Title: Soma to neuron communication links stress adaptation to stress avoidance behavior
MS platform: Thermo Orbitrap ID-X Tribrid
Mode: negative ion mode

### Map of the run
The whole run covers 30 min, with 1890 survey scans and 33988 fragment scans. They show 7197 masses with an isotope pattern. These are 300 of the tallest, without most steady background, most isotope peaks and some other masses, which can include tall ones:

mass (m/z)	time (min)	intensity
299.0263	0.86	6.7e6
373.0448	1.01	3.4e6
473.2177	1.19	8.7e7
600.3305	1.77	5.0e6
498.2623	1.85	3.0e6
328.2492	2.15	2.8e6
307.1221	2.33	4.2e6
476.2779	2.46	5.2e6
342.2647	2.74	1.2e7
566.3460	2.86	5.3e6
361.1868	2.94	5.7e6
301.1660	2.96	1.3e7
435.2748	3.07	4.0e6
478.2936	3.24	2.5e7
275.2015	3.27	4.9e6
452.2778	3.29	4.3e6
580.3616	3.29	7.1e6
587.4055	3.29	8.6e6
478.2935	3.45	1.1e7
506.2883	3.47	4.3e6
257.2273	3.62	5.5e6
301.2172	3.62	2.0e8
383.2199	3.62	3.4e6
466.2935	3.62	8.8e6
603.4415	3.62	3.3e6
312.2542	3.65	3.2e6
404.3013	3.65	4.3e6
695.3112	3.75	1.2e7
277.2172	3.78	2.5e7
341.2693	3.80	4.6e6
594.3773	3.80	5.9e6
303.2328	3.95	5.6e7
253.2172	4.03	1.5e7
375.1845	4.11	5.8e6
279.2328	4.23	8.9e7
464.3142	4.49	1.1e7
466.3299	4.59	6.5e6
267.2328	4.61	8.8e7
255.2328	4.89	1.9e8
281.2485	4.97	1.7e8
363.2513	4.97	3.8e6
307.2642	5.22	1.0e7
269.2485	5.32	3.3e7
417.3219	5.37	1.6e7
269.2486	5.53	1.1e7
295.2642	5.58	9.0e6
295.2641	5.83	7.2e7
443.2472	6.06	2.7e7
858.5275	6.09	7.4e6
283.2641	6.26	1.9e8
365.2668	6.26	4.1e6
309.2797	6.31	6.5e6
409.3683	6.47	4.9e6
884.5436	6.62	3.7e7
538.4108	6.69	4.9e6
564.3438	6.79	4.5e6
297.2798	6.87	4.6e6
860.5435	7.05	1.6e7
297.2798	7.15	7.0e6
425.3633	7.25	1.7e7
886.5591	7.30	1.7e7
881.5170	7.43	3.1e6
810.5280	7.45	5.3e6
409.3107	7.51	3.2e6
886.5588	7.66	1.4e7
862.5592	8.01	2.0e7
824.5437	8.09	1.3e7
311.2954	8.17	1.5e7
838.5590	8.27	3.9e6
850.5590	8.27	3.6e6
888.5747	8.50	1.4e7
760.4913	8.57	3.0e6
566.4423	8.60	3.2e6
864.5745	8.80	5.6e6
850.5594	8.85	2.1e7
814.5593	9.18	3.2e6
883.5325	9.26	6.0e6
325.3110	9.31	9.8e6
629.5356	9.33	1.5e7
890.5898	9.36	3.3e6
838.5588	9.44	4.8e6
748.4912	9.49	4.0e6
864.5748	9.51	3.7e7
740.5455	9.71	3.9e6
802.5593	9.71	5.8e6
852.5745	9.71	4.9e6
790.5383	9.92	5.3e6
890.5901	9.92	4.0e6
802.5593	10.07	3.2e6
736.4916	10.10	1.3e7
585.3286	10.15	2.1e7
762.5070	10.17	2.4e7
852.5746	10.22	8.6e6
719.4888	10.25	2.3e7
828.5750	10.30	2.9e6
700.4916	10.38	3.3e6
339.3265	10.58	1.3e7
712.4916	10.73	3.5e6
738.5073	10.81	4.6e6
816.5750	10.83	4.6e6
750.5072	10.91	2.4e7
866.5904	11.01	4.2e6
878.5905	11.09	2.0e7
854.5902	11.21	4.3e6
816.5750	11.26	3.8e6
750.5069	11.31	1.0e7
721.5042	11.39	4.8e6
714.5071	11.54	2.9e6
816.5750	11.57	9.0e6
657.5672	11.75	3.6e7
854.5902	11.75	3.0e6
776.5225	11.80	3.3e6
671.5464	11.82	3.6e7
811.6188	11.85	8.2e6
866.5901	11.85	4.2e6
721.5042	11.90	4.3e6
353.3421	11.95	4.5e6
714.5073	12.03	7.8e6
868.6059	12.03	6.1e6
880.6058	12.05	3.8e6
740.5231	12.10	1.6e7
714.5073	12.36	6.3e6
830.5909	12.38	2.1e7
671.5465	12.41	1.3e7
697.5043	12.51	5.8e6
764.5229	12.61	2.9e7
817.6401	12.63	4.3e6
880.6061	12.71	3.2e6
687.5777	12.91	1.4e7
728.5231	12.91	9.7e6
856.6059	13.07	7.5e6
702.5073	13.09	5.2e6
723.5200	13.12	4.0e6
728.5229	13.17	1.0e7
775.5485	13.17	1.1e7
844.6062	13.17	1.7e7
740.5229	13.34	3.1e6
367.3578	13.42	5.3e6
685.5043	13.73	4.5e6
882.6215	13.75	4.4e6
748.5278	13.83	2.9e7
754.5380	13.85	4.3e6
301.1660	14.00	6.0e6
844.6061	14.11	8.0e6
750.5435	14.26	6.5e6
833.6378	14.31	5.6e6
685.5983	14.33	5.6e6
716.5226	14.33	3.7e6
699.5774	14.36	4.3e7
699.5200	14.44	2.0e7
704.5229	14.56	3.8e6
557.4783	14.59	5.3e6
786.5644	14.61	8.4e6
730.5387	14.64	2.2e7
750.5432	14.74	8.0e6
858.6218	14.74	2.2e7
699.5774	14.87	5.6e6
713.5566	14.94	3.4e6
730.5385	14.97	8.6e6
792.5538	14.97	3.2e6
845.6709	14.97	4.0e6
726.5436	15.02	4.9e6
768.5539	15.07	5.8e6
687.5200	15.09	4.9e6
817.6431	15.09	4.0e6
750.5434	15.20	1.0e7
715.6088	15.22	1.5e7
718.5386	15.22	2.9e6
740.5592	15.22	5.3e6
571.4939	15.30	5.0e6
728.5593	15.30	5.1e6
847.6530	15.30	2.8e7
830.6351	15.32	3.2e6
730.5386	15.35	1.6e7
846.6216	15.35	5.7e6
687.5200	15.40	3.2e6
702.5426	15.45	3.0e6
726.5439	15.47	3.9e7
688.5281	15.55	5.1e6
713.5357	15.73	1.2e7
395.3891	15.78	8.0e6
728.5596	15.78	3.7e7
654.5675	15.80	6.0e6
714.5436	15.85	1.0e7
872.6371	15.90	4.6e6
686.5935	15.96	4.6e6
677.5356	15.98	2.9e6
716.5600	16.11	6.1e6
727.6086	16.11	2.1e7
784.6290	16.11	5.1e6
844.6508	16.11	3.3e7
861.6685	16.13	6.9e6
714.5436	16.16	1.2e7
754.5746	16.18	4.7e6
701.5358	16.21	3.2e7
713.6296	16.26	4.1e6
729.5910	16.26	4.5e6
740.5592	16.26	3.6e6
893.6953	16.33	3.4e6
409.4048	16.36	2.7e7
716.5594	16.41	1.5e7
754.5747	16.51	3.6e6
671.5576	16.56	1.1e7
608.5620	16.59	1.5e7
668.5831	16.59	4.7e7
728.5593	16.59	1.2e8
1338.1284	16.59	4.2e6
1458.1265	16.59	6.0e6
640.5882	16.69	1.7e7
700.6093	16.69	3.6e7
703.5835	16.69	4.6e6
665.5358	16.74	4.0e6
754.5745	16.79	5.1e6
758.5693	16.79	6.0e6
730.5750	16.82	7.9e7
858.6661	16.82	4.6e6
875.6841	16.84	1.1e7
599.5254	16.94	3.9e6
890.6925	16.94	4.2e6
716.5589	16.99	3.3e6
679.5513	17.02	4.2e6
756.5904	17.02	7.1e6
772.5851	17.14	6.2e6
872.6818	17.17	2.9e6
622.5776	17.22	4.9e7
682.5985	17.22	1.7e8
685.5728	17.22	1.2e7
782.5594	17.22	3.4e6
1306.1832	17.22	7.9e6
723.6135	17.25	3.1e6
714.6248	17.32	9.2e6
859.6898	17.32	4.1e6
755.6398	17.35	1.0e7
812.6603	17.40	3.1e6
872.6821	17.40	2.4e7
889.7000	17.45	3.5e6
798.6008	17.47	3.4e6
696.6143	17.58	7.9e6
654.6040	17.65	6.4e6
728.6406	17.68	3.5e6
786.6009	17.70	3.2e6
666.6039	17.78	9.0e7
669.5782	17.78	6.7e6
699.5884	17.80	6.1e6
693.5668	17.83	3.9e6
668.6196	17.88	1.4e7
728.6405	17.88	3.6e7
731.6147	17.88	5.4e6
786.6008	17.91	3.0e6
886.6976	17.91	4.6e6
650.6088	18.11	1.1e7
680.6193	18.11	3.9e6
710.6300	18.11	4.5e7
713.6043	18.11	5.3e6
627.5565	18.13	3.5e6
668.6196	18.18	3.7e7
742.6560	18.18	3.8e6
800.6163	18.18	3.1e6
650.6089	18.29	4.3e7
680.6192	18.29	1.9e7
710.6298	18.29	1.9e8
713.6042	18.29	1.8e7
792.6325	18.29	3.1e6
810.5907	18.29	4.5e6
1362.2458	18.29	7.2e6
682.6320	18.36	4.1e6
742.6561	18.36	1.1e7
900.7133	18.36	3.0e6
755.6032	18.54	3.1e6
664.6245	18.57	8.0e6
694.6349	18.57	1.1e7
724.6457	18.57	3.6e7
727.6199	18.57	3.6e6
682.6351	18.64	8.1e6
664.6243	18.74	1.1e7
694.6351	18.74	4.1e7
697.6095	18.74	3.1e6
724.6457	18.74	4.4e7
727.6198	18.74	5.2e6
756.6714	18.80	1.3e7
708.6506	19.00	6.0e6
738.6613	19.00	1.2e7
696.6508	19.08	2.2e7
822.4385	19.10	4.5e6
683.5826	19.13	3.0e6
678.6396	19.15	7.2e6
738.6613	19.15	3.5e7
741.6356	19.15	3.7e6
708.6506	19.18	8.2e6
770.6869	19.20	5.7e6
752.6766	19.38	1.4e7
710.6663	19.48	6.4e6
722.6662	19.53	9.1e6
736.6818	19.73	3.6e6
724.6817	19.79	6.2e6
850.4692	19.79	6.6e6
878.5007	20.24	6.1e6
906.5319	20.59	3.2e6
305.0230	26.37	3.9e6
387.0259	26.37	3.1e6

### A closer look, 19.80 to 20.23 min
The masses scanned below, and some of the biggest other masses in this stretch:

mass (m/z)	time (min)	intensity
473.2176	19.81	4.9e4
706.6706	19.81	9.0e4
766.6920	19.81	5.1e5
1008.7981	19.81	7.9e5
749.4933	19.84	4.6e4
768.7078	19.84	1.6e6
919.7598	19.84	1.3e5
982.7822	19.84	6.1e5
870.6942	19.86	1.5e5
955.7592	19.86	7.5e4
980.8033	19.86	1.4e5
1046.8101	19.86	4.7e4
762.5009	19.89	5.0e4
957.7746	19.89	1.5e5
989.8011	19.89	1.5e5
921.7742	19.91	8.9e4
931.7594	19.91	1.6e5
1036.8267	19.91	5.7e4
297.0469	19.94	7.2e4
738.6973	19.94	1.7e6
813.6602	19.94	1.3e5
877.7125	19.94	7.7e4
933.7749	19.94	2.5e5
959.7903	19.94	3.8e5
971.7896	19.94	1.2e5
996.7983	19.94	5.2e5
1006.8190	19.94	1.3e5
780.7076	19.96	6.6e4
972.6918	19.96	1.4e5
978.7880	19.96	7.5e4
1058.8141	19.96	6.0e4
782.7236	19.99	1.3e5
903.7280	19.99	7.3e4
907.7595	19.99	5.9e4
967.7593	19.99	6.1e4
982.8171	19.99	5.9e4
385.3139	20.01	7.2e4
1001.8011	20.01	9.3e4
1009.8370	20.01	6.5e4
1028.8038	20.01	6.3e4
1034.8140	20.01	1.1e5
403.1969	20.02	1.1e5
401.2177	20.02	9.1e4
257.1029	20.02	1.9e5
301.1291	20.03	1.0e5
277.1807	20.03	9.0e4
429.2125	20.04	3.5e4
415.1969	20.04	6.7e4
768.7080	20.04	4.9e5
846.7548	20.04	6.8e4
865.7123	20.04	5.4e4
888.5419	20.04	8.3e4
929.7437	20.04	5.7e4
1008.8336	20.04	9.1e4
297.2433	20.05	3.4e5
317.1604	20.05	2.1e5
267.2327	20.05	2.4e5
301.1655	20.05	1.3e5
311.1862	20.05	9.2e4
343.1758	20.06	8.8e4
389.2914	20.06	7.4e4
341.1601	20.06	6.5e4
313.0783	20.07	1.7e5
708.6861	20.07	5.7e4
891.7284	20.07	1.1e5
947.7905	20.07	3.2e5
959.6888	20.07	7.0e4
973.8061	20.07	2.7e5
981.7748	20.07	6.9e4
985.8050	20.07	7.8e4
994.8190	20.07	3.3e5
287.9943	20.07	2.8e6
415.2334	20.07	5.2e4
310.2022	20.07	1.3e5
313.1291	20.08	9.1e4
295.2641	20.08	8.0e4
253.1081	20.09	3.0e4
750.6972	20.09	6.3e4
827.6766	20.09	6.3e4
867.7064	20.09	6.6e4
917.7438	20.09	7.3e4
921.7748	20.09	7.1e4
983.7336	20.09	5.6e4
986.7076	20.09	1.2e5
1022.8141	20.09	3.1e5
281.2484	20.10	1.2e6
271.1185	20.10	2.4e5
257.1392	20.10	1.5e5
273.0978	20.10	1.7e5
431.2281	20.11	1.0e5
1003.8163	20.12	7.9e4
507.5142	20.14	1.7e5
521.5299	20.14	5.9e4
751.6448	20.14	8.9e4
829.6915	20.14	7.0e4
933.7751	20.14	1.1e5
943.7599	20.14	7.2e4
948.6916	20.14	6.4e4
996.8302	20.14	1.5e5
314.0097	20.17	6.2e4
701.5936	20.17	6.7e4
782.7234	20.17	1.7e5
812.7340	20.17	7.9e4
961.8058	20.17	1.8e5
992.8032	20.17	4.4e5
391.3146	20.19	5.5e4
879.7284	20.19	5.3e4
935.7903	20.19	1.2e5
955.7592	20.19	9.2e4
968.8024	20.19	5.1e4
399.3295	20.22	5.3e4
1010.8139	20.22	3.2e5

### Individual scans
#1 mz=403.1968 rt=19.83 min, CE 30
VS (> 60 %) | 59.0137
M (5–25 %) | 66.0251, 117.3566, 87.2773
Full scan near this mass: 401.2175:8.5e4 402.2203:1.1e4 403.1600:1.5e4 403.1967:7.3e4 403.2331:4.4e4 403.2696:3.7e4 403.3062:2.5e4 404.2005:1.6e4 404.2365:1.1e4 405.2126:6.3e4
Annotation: Ion formula C19H31O9-; adduct and structure open. This scan alone may not settle the call. The spectrum may be mixed.

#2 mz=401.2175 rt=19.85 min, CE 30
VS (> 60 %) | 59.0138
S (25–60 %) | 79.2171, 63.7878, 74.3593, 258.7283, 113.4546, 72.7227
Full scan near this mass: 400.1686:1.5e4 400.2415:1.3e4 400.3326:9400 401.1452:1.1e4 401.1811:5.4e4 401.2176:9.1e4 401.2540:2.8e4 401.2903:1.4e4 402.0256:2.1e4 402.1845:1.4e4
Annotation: Ion formula C20H33O8-; adduct and structure open. This scan alone may not settle the call. Some main peaks are unassigned, so the spectrum may be mixed. The spectrum may be mixed.

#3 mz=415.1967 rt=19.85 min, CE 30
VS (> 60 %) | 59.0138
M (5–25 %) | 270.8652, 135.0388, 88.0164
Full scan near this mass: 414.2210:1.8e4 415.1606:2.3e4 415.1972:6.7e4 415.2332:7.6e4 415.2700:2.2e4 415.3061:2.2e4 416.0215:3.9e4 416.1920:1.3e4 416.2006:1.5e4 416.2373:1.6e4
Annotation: Ion formula C20H31O9-; adduct and structure open. This scan alone may not settle the call. The spectrum may be mixed.

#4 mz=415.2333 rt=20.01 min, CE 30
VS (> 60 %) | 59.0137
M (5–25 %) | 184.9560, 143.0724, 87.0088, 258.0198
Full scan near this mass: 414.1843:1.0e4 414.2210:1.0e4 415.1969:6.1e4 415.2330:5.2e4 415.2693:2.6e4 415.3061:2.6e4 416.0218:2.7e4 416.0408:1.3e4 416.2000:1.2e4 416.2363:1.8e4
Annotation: Ion formula C21H35O8-; adduct and structure open. This scan alone may not settle the call. The spectrum may be mixed.

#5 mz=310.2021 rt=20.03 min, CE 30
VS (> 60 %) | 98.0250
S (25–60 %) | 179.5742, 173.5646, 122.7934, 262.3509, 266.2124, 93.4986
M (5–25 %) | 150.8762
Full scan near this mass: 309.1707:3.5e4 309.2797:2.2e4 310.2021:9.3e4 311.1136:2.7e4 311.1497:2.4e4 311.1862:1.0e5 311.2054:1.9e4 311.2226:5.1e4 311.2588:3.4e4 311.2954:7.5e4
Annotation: Losses from the precursor: CO2 to 266.2124. Tentative composition C17H28NO4-. Some main peaks are unassigned, so the spectrum may be mixed.

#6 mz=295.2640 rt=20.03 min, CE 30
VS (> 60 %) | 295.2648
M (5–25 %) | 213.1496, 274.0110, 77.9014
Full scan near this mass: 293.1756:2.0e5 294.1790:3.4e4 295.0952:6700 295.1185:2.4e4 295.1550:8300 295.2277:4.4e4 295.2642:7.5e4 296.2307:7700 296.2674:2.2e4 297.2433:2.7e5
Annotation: Tentative composition C19H35O2-. Possibly formed in the source. The spectrum may be mixed.

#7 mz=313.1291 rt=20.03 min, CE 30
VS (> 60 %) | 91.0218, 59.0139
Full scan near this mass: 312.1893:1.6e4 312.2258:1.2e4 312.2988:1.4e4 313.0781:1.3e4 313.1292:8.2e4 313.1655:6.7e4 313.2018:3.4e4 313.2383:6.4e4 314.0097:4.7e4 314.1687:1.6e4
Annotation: Ion formula C15H21O7-; adduct and structure open. Another ion of the same compound would help confirm this. The spectrum may be mixed.

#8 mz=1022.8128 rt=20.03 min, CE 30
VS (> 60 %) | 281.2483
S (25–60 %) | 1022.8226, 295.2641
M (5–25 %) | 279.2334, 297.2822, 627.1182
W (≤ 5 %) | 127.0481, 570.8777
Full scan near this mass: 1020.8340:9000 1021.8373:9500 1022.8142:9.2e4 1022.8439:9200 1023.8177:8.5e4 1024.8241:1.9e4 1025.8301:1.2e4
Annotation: Tentative composition C60H113NO9P-.

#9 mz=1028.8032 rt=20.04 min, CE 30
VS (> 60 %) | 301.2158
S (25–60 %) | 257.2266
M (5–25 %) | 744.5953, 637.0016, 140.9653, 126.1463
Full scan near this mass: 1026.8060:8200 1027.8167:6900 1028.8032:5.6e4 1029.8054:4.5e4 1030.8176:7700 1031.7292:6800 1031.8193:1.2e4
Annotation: Tentative composition C60H112NNaO8P-. Another ion of the same compound would help confirm this.

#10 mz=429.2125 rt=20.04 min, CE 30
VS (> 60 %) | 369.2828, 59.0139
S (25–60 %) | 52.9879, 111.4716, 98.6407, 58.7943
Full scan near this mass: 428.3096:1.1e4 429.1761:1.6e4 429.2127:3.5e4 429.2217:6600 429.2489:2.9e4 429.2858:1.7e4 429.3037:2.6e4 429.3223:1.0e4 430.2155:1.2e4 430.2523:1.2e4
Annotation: Tentative composition C21H33O9-. Another ion of the same compound would help confirm this. Some main peaks are unassigned, so the spectrum may be mixed. The spectrum may be mixed.

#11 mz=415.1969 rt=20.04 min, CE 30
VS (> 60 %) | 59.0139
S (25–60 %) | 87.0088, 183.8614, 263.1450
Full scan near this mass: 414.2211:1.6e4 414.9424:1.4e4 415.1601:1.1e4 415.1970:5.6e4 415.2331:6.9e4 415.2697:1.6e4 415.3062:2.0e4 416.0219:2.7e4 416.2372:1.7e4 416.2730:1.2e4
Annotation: Tentative composition C20H31O9-. The spectrum may be mixed.

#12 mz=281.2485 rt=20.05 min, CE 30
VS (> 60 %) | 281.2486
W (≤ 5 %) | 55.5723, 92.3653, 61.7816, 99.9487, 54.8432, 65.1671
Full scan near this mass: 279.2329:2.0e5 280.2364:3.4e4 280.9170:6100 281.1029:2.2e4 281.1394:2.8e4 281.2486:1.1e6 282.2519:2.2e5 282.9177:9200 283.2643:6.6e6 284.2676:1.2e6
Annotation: Tentative composition C18H33O2-. Possibly formed in the source.

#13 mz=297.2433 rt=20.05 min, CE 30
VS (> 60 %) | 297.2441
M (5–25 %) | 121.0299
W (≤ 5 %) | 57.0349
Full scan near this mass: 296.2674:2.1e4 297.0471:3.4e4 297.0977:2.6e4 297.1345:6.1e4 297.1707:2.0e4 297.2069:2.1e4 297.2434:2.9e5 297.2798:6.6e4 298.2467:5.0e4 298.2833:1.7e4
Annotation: Ion formula C18H33O3-; adduct and structure open.

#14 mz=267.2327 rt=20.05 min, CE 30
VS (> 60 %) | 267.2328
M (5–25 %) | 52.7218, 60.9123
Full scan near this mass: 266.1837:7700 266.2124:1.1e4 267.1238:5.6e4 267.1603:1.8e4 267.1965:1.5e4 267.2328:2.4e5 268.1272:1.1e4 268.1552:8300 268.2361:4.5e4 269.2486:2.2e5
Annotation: Tentative composition C17H31O2-. Another ion of the same compound would help confirm this.

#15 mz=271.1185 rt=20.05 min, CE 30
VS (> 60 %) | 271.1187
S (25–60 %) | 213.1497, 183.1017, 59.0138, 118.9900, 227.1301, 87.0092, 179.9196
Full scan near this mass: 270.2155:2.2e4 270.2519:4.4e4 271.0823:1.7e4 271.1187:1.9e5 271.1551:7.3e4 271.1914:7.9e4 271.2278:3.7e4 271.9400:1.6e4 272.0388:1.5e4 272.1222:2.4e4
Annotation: Losses from the precursor: CO2 to 227.1301. Ion formula C13H19O6-; adduct and structure open. This scan alone may not settle the call. The spectrum may be mixed.

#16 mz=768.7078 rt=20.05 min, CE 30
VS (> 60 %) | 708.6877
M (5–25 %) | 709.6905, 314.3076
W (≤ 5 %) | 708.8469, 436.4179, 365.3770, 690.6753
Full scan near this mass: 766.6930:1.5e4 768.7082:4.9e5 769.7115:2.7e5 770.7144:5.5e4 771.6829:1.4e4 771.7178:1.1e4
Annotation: Losses from the precursor: C2H4O2 to 708.6877. Likely formula C45H91NO4 ([M+CH3COO]-, ion C47H94NO6-).

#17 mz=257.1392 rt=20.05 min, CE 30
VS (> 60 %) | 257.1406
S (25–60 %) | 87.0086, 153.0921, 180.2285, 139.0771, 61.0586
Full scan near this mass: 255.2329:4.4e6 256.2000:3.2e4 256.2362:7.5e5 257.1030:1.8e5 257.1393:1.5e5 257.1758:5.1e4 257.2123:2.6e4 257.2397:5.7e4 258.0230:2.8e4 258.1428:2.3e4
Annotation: Ion formula C13H21O5-; adduct and structure open.

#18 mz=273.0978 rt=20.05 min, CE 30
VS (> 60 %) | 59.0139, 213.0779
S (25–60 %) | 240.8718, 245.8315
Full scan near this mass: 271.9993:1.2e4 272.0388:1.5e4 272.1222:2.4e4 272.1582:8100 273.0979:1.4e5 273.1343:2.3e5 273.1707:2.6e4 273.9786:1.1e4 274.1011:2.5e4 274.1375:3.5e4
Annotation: Losses from the precursor: C2H4O2 to 213.0779. Tentative composition C12H17O7-. The spectrum may be mixed.

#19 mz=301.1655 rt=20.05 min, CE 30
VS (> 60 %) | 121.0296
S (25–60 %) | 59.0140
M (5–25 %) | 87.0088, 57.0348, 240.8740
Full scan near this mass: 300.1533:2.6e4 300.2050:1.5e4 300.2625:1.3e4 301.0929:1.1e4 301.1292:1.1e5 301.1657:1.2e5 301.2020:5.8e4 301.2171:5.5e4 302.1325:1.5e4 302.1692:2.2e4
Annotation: Tentative composition C15H25O6-. The spectrum may be mixed.

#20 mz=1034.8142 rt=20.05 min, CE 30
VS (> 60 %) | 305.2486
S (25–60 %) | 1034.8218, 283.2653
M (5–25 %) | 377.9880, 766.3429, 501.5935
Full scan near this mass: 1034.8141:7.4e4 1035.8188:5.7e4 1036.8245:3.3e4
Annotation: Likely formula C61H114NO9P ([M-H]-, ion C61H113NO9P-).
Ranked candidates for C61H114NO9P [M-H]-:
  CCC=CCC=CCC=CCCCCCCCCCC(=O)OC(COC(=O)CCCCCCCCCCCCCCCCC)COP(=O)(O)OCCNC(=O)CCCCCCCCCCCCCCCCC: 0.09
  CCCCCC=CCC=CCC=CCCCCCCC(=O)OC(COC(=O)CCCCCCCCCCCCCCCCC)COP(=O)(O)OCCNC(=O)CCCCCCCCCCCCCCCCC: 0.05
  none of these: 0.86

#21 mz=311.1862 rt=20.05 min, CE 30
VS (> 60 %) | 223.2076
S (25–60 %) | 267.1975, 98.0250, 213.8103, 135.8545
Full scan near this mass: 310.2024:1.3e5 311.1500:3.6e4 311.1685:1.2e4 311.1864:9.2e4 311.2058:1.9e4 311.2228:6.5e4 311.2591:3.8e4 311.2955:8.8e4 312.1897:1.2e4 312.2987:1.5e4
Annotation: Losses from the precursor: CO2 to 267.1975. Likely formula C17H28O5 ([M-H]-, ion C17H27O5-). The spectrum may be mixed.

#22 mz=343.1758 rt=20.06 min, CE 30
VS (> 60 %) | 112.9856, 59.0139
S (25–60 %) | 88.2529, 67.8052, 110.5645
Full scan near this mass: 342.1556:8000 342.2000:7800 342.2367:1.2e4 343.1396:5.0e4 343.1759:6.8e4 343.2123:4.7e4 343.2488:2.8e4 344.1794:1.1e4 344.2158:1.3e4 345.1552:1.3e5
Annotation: Ion formula C17H27O7-; adduct and structure open. This scan alone may not settle the call. Some main peaks are unassigned, so the spectrum may be mixed. The spectrum may be mixed.

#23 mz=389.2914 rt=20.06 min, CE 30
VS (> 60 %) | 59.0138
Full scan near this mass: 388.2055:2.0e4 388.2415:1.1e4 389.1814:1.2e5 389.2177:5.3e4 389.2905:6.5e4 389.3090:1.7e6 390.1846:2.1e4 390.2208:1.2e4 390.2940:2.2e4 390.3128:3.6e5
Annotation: Ion formula C21H41O6-; adduct and structure open. This scan alone may not settle the call. The spectrum may be mixed.

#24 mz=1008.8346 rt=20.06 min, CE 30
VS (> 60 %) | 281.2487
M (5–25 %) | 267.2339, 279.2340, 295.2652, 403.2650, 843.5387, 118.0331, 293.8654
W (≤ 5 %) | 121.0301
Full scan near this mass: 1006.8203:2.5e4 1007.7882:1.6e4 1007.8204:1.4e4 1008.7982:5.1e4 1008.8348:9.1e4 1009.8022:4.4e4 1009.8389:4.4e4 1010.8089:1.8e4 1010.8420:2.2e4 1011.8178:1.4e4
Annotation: Tentative composition C60H115NO8P-.

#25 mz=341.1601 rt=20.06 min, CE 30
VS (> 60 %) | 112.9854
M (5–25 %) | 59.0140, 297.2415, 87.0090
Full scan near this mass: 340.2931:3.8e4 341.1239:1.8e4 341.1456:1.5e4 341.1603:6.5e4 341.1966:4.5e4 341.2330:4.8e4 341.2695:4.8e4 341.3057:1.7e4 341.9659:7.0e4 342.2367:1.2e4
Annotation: Tentative composition C17H25O7-. This scan alone may not settle the call. Some main peaks are unassigned, so the spectrum may be mixed. The spectrum may be mixed.

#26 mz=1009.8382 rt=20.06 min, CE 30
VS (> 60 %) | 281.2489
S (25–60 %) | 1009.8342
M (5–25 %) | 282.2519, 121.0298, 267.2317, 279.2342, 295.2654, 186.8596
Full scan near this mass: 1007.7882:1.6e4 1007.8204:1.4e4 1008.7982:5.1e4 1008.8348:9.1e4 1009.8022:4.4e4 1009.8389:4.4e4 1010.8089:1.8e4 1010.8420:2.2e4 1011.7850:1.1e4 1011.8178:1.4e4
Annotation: Tentative composition C60H115NO8P-.

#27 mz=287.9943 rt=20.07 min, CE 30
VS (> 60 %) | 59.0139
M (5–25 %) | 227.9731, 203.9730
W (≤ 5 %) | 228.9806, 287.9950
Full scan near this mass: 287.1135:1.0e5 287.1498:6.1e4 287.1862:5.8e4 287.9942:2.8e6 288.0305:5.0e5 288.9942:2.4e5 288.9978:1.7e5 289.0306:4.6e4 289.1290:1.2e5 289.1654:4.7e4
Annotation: Losses from the precursor: C2H4O2 to 227.9731. Candidate ion formulas, none certain: C8H8N3O5P2- 0.61; C6H11NO8PS- 0.20. If right, neutral C8H9N3O5P2, [M-H]-. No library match.

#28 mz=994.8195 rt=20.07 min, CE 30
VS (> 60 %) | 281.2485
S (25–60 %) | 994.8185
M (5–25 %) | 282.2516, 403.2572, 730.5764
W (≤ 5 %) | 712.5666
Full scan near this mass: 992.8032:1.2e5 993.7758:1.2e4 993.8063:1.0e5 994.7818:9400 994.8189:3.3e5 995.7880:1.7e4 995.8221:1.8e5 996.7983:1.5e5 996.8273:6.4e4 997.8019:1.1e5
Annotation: Likely formula C59H114NO8P ([M-H]-, ion C59H113NO8P-). Class: Glycerophospholipids.
Ranked candidates for C59H114NO8P [M-H]-:
  CCCCCCCCC=CCCCCCCCC(=O)OC(COC=CCCCCCCCCCCCCCCCC)COP(=O)(O)OCCNC(=O)CCCCCCCCCCCCCCCCC: 0.27
  none of these: 0.73

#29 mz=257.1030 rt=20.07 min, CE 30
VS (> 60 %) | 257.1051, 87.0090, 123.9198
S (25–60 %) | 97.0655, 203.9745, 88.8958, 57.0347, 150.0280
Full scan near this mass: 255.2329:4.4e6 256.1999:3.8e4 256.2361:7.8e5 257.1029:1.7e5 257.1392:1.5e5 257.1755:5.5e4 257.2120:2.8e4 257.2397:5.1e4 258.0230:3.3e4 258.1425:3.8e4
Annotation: Tentative composition C12H17O6-. This scan alone may not settle the call. The spectrum may be mixed.

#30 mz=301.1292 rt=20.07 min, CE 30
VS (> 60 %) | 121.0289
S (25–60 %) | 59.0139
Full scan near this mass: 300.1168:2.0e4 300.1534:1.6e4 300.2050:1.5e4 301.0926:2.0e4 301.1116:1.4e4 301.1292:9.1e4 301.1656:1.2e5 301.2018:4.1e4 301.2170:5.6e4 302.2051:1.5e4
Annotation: Ion formula C14H21O7-; adduct and structure open. This scan alone may not settle the call. The spectrum may be mixed.

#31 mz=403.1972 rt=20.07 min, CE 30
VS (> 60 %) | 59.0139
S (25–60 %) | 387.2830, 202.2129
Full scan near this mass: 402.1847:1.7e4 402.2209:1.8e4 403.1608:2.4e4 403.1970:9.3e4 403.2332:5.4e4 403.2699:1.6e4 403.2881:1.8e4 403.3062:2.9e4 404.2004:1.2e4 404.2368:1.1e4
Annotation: Ion formula C19H31O9-; adduct and structure open. This scan alone may not settle the call. The spectrum may be mixed.

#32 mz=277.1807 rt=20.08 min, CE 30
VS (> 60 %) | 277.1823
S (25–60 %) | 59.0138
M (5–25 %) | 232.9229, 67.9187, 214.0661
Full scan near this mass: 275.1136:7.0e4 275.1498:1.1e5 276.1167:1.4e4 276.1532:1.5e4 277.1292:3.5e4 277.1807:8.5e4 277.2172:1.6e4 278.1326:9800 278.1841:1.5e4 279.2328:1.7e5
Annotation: Ion formula C17H25O3-; adduct and structure open.

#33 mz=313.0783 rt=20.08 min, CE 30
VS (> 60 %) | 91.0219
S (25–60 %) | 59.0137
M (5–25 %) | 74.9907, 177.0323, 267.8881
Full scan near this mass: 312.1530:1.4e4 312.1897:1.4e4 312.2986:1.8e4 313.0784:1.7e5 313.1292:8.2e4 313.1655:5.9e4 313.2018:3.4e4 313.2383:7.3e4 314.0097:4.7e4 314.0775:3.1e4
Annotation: Candidate ion formulas, none certain: C11H21O6S2- 0.82. If right, neutral C11H22O6S2, [M-H]-. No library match. The spectrum may be mixed.

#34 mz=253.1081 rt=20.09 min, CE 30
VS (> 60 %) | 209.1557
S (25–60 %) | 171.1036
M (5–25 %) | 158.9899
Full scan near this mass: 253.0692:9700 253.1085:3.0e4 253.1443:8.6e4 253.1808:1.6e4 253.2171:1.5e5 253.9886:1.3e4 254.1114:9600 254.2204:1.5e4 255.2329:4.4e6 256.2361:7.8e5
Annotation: Tentative composition C13H17O5-. Another ion of the same compound would help confirm this. The spectrum may be mixed.

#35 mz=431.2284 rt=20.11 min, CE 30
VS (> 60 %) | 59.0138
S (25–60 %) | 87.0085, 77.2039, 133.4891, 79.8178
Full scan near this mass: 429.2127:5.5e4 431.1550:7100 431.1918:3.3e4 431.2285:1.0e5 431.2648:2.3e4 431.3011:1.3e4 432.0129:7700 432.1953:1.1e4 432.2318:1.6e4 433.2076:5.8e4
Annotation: Tentative composition C21H35O9-.

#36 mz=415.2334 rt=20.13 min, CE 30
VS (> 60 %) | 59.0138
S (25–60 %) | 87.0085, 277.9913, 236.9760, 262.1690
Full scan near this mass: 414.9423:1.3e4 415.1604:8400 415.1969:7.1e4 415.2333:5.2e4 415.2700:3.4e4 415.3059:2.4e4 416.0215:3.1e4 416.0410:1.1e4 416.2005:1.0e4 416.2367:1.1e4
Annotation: Ion formula C21H35O8-; adduct and structure open.

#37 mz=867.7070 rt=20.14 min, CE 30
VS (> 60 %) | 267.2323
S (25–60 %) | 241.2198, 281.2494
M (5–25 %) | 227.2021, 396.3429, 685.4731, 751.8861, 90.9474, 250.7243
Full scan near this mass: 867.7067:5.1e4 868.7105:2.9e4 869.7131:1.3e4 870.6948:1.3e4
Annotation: Tentative composition C55H95O7-.

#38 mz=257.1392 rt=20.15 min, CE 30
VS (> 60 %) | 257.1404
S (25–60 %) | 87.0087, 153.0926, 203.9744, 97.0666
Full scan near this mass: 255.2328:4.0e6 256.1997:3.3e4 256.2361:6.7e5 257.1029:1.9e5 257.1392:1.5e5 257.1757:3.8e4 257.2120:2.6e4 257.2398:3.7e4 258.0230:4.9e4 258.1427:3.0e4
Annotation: Ion formula C13H21O5-; adduct and structure open.

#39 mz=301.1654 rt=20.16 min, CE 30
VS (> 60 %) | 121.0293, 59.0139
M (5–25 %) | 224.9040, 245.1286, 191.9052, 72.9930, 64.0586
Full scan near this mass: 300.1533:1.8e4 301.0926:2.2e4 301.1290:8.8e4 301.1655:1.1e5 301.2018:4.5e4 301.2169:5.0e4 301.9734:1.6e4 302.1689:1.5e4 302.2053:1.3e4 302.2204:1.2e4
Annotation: Ion formula C15H25O6-; adduct and structure open.

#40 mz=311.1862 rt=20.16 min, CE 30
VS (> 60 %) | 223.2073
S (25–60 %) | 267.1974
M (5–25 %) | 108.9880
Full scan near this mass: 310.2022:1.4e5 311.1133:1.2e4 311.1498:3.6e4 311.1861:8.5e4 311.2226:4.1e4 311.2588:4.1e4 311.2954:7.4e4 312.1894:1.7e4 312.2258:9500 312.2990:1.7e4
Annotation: Ion formula C17H27O5-; adduct and structure open.

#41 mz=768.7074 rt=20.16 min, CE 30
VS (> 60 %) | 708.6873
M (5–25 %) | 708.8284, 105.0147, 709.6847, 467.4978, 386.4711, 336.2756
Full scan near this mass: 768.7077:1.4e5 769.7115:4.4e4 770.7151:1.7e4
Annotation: Lipid Cer 45:0;O3 (C45H91NO4, [M+CH3COO]-); chains and positions are not fixed.

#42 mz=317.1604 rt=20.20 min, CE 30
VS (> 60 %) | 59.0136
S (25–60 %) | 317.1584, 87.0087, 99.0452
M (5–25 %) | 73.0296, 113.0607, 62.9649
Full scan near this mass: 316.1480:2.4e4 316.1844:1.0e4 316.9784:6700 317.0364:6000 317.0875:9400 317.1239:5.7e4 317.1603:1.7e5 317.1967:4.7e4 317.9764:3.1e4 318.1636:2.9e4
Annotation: Ion formula C15H25O7-; adduct and structure open.

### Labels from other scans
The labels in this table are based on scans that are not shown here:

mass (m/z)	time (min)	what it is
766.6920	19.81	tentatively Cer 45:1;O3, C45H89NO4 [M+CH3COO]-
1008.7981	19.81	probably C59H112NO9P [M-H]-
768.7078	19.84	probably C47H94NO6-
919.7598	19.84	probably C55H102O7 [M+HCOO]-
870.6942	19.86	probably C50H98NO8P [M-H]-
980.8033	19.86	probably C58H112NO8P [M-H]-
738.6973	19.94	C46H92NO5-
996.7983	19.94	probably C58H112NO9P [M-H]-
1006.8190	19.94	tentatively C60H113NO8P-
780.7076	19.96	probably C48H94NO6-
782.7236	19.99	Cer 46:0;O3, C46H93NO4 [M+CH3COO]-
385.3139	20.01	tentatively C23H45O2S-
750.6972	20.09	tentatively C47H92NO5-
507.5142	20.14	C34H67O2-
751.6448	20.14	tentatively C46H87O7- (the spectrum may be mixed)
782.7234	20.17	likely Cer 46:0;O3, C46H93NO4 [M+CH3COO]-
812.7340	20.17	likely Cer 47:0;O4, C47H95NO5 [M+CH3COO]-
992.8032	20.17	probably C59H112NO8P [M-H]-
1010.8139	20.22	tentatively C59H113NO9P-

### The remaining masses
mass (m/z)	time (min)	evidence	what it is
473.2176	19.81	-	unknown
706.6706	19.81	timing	probably [M-H]- of the molecule that gives 766.6920 (tentatively Cer 45:1;O3)
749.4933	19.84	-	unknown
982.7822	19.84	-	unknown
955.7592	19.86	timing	probably [M-H+CH3COONa]- of the molecule that gives 919.7598 (C55H102O7)
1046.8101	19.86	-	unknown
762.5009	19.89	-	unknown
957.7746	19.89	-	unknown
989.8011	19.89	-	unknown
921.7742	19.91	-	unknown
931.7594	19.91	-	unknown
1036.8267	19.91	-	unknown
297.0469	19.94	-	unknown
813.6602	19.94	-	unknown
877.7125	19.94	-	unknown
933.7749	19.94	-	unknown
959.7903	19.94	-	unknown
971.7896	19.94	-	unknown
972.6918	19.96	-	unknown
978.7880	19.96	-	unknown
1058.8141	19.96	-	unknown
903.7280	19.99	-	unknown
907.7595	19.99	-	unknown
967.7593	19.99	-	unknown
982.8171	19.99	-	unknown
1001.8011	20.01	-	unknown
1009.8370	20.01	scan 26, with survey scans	probably an isotope peak of 1008.8336
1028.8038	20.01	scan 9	tentatively C60H112NNaO8P-
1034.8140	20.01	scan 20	probably C61H114NO9P [M-H]-
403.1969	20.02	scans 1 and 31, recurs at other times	probably C19H31O9- (the spectrum may be mixed) (perhaps background, or a peak's tail)
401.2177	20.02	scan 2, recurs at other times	probably C20H33O8- (the spectrum may be mixed) (perhaps background, or a peak's tail)
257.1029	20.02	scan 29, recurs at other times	tentatively C12H17O6- (the spectrum may be mixed) (perhaps background, or a peak's tail)
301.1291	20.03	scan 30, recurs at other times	probably C14H21O7- (the spectrum may be mixed) (perhaps background, or a peak's tail)
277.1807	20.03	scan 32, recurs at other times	probably C17H25O3- (perhaps background, or a peak's tail)
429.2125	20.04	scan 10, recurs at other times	tentatively C21H33O9- (the spectrum may be mixed) (perhaps background, or a peak's tail)
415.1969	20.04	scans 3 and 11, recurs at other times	probably C20H31O9- (the spectrum may be mixed) (perhaps background, or a peak's tail)
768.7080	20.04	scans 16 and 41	Cer 45:0;O3, C45H91NO4 [M+CH3COO]-
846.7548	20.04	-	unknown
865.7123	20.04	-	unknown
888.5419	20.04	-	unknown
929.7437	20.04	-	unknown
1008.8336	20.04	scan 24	tentatively C60H115NO8P-
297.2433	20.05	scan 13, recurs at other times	probably C18H33O3- (perhaps background, or a peak's tail)
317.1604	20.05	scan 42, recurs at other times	C15H25O7- (perhaps background, or a peak's tail)
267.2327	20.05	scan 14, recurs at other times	tentatively C17H31O2- (perhaps background, or a peak's tail)
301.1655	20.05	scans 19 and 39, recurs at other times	tentatively C15H25O6- (the spectrum may be mixed) (perhaps background, or a peak's tail)
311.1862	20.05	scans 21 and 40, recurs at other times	probably C17H28O5 [M-H]- (the spectrum may be mixed) (perhaps background, or a peak's tail)
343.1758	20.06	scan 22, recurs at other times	probably C17H27O7- (the spectrum may be mixed) (perhaps background, or a peak's tail)
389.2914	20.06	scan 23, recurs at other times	probably C21H41O6- (the spectrum may be mixed) (perhaps background, or a peak's tail)
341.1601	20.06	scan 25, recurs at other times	tentatively C17H25O7- (the spectrum may be mixed) (perhaps background, or a peak's tail)
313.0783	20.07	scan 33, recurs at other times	unknown (perhaps background, or a peak's tail)
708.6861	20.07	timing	probably [M-H]- of the molecule that gives 768.7080 (Cer 45:0;O3)
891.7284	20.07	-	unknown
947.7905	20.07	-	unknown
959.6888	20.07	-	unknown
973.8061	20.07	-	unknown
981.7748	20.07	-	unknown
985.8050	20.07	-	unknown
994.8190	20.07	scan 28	probably C59H114NO8P [M-H]-
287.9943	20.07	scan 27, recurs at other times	unknown (perhaps background, or a peak's tail)
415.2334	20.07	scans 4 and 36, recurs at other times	probably C21H35O8- (the spectrum may be mixed) (perhaps background, or a peak's tail)
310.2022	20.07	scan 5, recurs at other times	tentatively C17H28NO4- (the spectrum may be mixed) (perhaps background, or a peak's tail)
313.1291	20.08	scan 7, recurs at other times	probably C15H21O7- (the spectrum may be mixed) (perhaps background, or a peak's tail)
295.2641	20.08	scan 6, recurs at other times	tentatively C19H35O2- (the spectrum may be mixed) (perhaps background, or a peak's tail)
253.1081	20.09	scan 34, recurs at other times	tentatively C13H17O5- (the spectrum may be mixed) (perhaps background, or a peak's tail)
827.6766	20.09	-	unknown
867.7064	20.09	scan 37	tentatively C55H95O7-
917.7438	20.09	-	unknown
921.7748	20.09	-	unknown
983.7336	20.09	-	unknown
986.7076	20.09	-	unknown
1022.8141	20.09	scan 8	tentatively C60H113NO9P-
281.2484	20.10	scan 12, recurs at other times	tentatively C18H33O2- (perhaps background, or a peak's tail)
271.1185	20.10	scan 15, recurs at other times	probably C13H19O6- (the spectrum may be mixed) (perhaps background, or a peak's tail)
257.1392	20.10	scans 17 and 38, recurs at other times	C13H21O5- (perhaps background, or a peak's tail)
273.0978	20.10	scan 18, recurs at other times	tentatively C12H17O7- (the spectrum may be mixed) (perhaps background, or a peak's tail)
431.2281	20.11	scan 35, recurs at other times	tentatively C21H35O9- (perhaps background, or a peak's tail)
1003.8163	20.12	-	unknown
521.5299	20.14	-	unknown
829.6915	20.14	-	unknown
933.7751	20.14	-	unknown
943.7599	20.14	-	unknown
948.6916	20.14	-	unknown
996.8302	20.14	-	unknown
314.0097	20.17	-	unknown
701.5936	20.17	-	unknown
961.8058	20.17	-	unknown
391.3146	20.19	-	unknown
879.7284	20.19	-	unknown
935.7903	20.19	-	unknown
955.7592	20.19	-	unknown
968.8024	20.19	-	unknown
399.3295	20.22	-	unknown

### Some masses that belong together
- At 19.81 min, 2 masses probably come from one molecule, tentatively Cer 45:1;O3 (C45H89NO4): 766.6920 [M+CH3COO]- and 706.6706 [M-H]-.
- At 19.84 min, 2 masses probably come from one molecule, C55H102O7: 919.7598 [M+HCOO]- and 955.7592 [M-H+CH3COONa]-.
- At 20.04 min, 2 masses probably come from one molecule, Cer 45:0;O3 (C45H91NO4): 768.7080 [M+CH3COO]- and 708.6861 [M-H]-.